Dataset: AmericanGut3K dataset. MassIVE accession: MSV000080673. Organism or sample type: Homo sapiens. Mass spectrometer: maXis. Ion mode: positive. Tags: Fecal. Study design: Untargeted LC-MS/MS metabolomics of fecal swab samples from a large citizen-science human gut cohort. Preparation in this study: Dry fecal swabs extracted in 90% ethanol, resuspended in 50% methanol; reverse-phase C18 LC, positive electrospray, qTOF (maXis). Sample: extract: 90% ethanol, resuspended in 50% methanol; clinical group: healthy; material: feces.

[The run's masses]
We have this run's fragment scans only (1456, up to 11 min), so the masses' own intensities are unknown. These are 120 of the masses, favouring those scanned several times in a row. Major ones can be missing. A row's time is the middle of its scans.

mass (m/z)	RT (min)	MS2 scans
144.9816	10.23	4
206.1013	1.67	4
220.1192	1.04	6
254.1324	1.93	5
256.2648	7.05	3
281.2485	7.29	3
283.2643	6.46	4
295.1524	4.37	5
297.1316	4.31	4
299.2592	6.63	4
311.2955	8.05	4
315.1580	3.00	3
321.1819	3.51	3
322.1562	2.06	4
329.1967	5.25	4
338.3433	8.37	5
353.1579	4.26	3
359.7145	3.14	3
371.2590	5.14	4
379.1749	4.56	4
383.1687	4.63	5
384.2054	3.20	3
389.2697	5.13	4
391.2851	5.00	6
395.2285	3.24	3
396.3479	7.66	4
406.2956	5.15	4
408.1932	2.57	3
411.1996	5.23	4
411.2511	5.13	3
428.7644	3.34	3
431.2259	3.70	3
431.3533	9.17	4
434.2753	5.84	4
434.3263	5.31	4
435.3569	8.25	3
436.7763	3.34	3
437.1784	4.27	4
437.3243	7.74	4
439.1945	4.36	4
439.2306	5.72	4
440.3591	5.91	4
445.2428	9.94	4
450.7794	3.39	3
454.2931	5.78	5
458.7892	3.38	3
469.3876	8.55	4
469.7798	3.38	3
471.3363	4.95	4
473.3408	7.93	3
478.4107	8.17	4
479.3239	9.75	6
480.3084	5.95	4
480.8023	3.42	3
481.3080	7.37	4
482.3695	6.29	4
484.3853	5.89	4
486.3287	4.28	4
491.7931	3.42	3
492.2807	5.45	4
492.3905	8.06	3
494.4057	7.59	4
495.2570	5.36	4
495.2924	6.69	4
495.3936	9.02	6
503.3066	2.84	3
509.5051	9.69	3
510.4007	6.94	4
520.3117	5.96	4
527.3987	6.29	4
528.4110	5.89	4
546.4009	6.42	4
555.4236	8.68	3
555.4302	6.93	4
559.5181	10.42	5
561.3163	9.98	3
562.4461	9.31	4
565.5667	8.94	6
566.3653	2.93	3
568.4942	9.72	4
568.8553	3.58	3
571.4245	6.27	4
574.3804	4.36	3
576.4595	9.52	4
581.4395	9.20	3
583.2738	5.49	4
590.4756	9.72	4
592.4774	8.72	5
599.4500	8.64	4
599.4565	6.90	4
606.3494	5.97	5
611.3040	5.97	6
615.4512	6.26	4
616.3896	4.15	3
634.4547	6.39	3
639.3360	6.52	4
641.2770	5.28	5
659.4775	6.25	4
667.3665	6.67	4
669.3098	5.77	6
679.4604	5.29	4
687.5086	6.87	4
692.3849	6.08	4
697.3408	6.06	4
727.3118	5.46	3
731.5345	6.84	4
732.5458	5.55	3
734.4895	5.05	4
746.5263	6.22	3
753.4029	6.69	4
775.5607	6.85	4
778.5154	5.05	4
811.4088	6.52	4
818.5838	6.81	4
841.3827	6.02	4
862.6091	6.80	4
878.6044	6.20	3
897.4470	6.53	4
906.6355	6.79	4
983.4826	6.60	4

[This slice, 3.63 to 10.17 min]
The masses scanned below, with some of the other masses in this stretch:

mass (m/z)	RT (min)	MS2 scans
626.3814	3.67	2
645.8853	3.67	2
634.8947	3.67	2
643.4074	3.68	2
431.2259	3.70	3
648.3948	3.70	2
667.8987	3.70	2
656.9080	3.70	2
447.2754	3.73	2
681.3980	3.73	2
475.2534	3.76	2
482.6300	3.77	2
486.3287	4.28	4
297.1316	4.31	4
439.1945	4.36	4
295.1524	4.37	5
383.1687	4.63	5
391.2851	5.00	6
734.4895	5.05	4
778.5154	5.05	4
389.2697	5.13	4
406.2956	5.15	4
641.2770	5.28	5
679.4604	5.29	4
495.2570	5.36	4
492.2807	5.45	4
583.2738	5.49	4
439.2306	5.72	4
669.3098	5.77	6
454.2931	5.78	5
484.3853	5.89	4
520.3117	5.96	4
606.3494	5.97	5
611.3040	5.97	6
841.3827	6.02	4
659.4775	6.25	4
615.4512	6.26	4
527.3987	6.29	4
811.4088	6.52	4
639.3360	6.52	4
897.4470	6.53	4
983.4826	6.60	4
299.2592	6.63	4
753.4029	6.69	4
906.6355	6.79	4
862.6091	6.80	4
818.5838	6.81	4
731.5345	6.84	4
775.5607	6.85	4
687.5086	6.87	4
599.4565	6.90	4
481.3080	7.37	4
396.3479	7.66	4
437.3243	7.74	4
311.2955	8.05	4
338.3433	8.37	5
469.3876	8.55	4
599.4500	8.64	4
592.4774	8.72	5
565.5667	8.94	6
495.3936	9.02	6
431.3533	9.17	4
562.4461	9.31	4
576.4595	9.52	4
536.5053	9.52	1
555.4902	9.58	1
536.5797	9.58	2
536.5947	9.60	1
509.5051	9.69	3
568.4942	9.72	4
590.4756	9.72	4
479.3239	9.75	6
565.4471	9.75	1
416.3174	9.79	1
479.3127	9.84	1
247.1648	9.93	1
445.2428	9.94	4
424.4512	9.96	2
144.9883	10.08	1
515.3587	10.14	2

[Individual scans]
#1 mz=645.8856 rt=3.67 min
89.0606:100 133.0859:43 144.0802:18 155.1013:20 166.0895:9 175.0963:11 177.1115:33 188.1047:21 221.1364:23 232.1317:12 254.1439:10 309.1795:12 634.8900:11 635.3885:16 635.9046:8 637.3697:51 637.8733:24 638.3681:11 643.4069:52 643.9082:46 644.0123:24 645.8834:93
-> Low-mass fragments fit 144.0802 C10H10N+, 89.0606 C4H9O2+.

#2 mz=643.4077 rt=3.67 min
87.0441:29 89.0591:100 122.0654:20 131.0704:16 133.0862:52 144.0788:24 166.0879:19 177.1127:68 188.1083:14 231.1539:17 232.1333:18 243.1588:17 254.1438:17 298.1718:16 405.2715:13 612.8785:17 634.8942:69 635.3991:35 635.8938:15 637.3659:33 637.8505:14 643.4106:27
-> Low-mass fragments fit 131.0704 C6H11O3+, 89.0591 C4H9O2+, 87.0441 C4H7O2+.

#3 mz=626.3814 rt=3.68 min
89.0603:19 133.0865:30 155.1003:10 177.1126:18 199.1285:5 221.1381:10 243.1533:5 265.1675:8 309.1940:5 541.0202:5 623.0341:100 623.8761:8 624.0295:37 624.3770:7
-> Low-mass fragments fit 89.0603 C4H9O2+.

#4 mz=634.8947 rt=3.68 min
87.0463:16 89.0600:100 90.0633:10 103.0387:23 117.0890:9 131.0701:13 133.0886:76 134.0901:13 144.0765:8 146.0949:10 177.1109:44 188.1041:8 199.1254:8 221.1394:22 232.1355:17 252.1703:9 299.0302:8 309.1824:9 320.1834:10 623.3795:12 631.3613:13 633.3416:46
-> Low-mass fragments fit 103.0387 C4H7O3+, 89.0600 C4H9O2+.

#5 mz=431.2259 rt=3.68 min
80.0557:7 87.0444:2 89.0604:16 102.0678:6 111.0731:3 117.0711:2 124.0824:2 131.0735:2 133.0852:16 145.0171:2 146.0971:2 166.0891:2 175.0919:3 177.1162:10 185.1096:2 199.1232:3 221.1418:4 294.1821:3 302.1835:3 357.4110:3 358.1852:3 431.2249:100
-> Tentative composition C19H36NaO9+. Another ion of the same compound would help confirm this.

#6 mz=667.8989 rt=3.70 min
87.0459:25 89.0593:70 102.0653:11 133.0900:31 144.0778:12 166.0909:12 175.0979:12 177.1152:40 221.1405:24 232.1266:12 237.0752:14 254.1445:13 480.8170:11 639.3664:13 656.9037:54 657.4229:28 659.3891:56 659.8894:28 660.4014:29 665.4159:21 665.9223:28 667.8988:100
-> Low-mass fragments fit 102.0653 C3H8N3O+, 89.0593 C4H9O2+.

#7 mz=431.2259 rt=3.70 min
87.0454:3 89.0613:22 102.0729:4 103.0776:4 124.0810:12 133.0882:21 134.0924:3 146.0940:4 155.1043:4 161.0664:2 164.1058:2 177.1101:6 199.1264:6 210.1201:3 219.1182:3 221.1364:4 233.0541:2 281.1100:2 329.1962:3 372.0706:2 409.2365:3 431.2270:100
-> Tentative composition C19H36NaO9+. Another ion of the same compound would help confirm this.

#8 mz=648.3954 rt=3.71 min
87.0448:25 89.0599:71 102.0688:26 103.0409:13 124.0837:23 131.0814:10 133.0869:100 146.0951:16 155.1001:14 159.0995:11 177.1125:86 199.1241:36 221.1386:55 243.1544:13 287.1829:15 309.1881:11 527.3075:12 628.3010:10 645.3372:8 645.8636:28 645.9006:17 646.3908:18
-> Tentative composition C32H58NO12+. This scan alone may not settle the call.

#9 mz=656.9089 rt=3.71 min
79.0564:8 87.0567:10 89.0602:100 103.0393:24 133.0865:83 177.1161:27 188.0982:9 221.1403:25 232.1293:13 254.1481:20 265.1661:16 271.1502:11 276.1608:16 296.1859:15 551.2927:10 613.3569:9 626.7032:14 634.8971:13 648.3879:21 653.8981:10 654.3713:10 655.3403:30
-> Low-mass fragments fit 103.0393 C4H7O3+, 89.0602 C4H9O2+.

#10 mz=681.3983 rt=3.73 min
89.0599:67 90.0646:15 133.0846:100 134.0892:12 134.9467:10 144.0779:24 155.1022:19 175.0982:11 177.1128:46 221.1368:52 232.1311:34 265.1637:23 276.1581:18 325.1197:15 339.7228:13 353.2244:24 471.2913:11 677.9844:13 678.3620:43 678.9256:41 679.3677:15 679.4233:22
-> Ranked ion formulas (unconfirmed): C40H57O9+, score 0.17. Low-mass fragments fit 89.0599 C4H9O2+.

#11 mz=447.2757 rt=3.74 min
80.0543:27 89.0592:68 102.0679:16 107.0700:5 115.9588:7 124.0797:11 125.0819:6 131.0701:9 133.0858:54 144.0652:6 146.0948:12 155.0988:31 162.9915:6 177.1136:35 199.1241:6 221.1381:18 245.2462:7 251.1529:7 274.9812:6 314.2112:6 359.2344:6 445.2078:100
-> Low-mass fragments fit 144.0652 C6H10NO3+, 107.0700 C4H11O3+, 89.0592 C4H9O2+.

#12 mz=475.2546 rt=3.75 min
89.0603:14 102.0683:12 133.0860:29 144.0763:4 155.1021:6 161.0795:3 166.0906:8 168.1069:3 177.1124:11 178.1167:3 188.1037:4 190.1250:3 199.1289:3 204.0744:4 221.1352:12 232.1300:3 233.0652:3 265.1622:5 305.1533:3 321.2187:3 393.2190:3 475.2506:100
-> Low-mass fragments fit 89.0603 C4H9O2+.

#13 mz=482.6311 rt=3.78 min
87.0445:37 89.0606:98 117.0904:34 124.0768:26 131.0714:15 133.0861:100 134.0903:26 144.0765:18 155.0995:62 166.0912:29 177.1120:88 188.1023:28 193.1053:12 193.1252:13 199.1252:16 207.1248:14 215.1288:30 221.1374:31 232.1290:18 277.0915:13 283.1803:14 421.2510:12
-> Low-mass fragments fit 87.0445 C4H7O2+.

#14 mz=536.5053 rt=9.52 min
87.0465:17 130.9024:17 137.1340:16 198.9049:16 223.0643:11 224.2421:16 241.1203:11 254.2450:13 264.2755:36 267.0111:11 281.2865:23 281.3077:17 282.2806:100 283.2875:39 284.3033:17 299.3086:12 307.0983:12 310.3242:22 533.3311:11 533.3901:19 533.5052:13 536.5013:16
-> Composition C34H66NO3+; not identified further. This scan alone may not settle the call.

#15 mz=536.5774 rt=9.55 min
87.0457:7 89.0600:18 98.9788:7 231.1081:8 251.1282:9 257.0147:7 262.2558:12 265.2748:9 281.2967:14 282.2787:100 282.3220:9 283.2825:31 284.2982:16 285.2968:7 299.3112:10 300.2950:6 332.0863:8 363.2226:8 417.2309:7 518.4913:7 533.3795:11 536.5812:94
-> Low-mass fragments fit 89.0600 C4H9O2+.

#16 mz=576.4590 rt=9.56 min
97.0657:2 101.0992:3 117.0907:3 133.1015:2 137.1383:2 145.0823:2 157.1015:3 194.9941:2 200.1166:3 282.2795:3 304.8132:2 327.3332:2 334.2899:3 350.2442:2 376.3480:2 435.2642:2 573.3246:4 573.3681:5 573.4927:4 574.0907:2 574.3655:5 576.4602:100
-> Tentative composition C33H63NNaO5+. Another ion of the same compound would help confirm this.

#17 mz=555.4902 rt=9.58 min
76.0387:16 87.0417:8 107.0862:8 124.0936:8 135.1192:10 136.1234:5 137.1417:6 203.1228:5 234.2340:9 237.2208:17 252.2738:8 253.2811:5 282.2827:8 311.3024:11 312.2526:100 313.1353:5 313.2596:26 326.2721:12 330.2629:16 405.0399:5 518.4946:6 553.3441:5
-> Tentative composition C36H63N2O2+. This scan alone may not settle the call. Some main peaks are unassigned, so the spectrum may be mixed.

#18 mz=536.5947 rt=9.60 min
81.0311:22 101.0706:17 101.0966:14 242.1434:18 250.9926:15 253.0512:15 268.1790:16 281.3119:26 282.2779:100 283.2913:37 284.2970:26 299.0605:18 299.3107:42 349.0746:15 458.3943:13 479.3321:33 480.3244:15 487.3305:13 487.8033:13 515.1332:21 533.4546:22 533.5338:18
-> Low-mass fragments fit 101.0966 C6H13O+, 101.0706 C4H9N2O+.

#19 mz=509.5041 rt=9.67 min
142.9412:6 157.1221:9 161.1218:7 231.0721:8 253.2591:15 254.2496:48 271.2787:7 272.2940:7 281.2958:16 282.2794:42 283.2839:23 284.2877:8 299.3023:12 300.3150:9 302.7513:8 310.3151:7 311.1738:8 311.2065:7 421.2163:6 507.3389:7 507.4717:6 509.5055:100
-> Tentative composition C32H65N2O2+. This scan alone may not settle the call.

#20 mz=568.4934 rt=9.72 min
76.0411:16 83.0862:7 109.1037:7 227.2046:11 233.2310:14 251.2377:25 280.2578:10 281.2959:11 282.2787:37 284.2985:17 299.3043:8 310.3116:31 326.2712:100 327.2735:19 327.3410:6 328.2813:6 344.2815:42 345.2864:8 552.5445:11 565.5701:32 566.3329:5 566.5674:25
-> Composition C34H66NO5+; not identified further. This scan alone may not settle the call.

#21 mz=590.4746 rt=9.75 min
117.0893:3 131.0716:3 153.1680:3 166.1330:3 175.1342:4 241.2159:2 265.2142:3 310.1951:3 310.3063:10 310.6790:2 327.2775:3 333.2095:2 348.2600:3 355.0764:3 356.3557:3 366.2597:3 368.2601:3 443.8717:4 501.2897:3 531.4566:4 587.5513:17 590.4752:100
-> Tentative composition C36H64NO5+. This scan alone may not settle the call.

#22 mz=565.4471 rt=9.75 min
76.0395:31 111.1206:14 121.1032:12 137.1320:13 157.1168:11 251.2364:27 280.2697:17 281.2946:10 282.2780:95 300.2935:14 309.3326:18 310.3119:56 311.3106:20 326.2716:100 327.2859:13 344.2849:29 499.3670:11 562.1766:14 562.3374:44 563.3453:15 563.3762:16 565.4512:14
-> Low-mass fragments fit 137.1320 C10H17+, 76.0395 C2H6NO2+.

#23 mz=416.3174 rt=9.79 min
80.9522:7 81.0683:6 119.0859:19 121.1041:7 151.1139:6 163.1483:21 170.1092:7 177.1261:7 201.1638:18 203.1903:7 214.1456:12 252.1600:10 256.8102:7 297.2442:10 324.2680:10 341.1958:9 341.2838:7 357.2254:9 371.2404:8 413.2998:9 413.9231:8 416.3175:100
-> Peaks explained: 201.1638 C15H21+, 163.1483 C12H19+, 119.0859 C9H11+. Tentative composition C26H42NO3+.

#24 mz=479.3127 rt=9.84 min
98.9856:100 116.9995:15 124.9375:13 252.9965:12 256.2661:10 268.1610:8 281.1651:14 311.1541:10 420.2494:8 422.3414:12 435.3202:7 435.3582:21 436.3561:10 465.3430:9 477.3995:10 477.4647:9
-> Tentative composition C24H48O7P+.

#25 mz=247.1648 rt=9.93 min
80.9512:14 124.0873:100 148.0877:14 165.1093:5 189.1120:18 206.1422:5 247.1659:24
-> Fragment formulas: 189.1120 C10H13N4+, 124.0873 C6H10N3+. Tentative composition C12H19N6+.

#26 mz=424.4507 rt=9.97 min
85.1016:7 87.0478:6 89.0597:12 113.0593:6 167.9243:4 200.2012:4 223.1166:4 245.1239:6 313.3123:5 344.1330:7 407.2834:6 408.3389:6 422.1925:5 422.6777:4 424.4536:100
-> Tentative composition C28H58NO+. This scan alone may not settle the call.

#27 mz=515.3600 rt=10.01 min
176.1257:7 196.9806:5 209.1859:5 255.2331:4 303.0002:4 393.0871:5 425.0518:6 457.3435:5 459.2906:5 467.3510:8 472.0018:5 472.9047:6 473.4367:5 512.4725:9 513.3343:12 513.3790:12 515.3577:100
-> Tentative composition C28H51O8+. This scan alone may not settle the call.

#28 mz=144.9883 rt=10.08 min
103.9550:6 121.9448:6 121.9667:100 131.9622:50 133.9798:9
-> Likely inorganic or metal-containing ion.

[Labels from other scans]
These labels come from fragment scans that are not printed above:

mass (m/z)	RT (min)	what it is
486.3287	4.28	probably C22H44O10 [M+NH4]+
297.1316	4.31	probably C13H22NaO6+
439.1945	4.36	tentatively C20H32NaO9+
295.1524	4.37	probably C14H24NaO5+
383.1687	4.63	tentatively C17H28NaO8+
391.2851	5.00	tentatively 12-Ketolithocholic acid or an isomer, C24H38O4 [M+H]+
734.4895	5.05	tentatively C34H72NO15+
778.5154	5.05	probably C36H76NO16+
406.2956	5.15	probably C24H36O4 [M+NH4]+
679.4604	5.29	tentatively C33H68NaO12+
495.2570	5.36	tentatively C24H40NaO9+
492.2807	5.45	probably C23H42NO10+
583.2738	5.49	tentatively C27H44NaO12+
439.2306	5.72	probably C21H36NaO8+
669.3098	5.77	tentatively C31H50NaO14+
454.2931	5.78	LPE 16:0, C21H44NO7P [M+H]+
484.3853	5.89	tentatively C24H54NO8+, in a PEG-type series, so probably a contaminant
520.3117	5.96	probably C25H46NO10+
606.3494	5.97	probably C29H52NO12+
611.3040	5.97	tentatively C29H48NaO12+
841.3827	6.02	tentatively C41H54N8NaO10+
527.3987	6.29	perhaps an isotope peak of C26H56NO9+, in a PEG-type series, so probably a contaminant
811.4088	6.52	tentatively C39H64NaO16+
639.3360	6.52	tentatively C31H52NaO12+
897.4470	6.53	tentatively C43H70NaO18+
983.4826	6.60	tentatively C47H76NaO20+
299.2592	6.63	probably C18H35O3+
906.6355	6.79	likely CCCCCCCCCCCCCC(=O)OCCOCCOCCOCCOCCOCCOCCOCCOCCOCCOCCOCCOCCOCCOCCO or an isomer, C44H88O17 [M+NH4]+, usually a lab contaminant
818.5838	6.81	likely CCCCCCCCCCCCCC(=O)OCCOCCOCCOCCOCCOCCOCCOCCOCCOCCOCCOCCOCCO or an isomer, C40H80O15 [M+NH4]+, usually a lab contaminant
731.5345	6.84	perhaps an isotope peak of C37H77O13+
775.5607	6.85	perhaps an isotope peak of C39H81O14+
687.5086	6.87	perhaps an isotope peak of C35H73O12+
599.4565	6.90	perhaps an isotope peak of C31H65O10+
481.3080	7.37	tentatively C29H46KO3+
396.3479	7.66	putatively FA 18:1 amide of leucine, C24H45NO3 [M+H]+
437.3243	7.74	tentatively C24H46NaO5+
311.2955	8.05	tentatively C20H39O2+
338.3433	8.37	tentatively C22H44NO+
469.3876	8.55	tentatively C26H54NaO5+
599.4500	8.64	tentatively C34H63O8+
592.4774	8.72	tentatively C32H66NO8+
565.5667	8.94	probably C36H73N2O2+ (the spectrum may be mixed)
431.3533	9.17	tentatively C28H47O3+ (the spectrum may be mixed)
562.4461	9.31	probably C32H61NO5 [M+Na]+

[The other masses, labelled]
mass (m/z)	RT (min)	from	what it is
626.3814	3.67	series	probably an ethoxylated polymer, one of a series 44.026 Da apart in neutral mass
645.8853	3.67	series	probably an ethoxylated polymer, one of a series 44.026 Da apart in neutral mass
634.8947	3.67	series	probably an ethoxylated polymer, one of a series 44.026 Da apart in neutral mass
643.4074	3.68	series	probably an ethoxylated polymer, one of a series 44.026 Da apart in neutral mass
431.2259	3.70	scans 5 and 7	tentatively C19H36NaO9+
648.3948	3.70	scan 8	tentatively C32H58NO12+, in a PEG-type series, so probably a contaminant
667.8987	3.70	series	probably an ethoxylated polymer, one of a series 44.026 Da apart in neutral mass
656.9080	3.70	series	probably an ethoxylated polymer, one of a series 44.026 Da apart in neutral mass
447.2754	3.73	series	probably an ethoxylated polymer, one of a series 44.026 Da apart in neutral mass
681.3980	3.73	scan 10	unknown
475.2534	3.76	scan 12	unknown
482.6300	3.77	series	probably an ethoxylated polymer, one of a series 44.026 Da apart in neutral mass
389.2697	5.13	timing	probably [M+H]+ of the molecule that gives 406.2956 (C24H36O4)
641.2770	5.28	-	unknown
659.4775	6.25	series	probably an ethoxylated polymer, one of a series 44.026 Da apart in neutral mass
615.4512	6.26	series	probably an ethoxylated polymer, one of a series 44.026 Da apart in neutral mass
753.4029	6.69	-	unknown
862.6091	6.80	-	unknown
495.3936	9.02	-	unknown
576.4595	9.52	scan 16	tentatively C33H63NNaO5+
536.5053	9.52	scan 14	probably C34H66NO3+
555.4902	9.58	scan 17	tentatively C36H63N2O2+ (the spectrum may be mixed)
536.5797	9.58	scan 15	unknown
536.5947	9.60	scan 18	unknown
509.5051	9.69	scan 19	tentatively C32H65N2O2+
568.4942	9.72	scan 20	probably C34H66NO5+
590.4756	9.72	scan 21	tentatively C36H64NO5+
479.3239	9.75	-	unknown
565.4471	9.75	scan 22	unknown
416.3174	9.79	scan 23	tentatively C26H42NO3+
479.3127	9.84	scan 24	tentatively C24H48O7P+
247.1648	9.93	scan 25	tentatively C12H19N6+
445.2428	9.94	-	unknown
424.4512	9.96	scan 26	tentatively C28H58NO+
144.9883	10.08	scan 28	probably an inorganic or metal-containing ion
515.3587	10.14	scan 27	tentatively C28H51O8+

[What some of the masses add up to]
- At 5.15 min, 2 masses probably come from one molecule, C24H36O4: 406.2956 [M+NH4]+ and 389.2697 [M+H]+.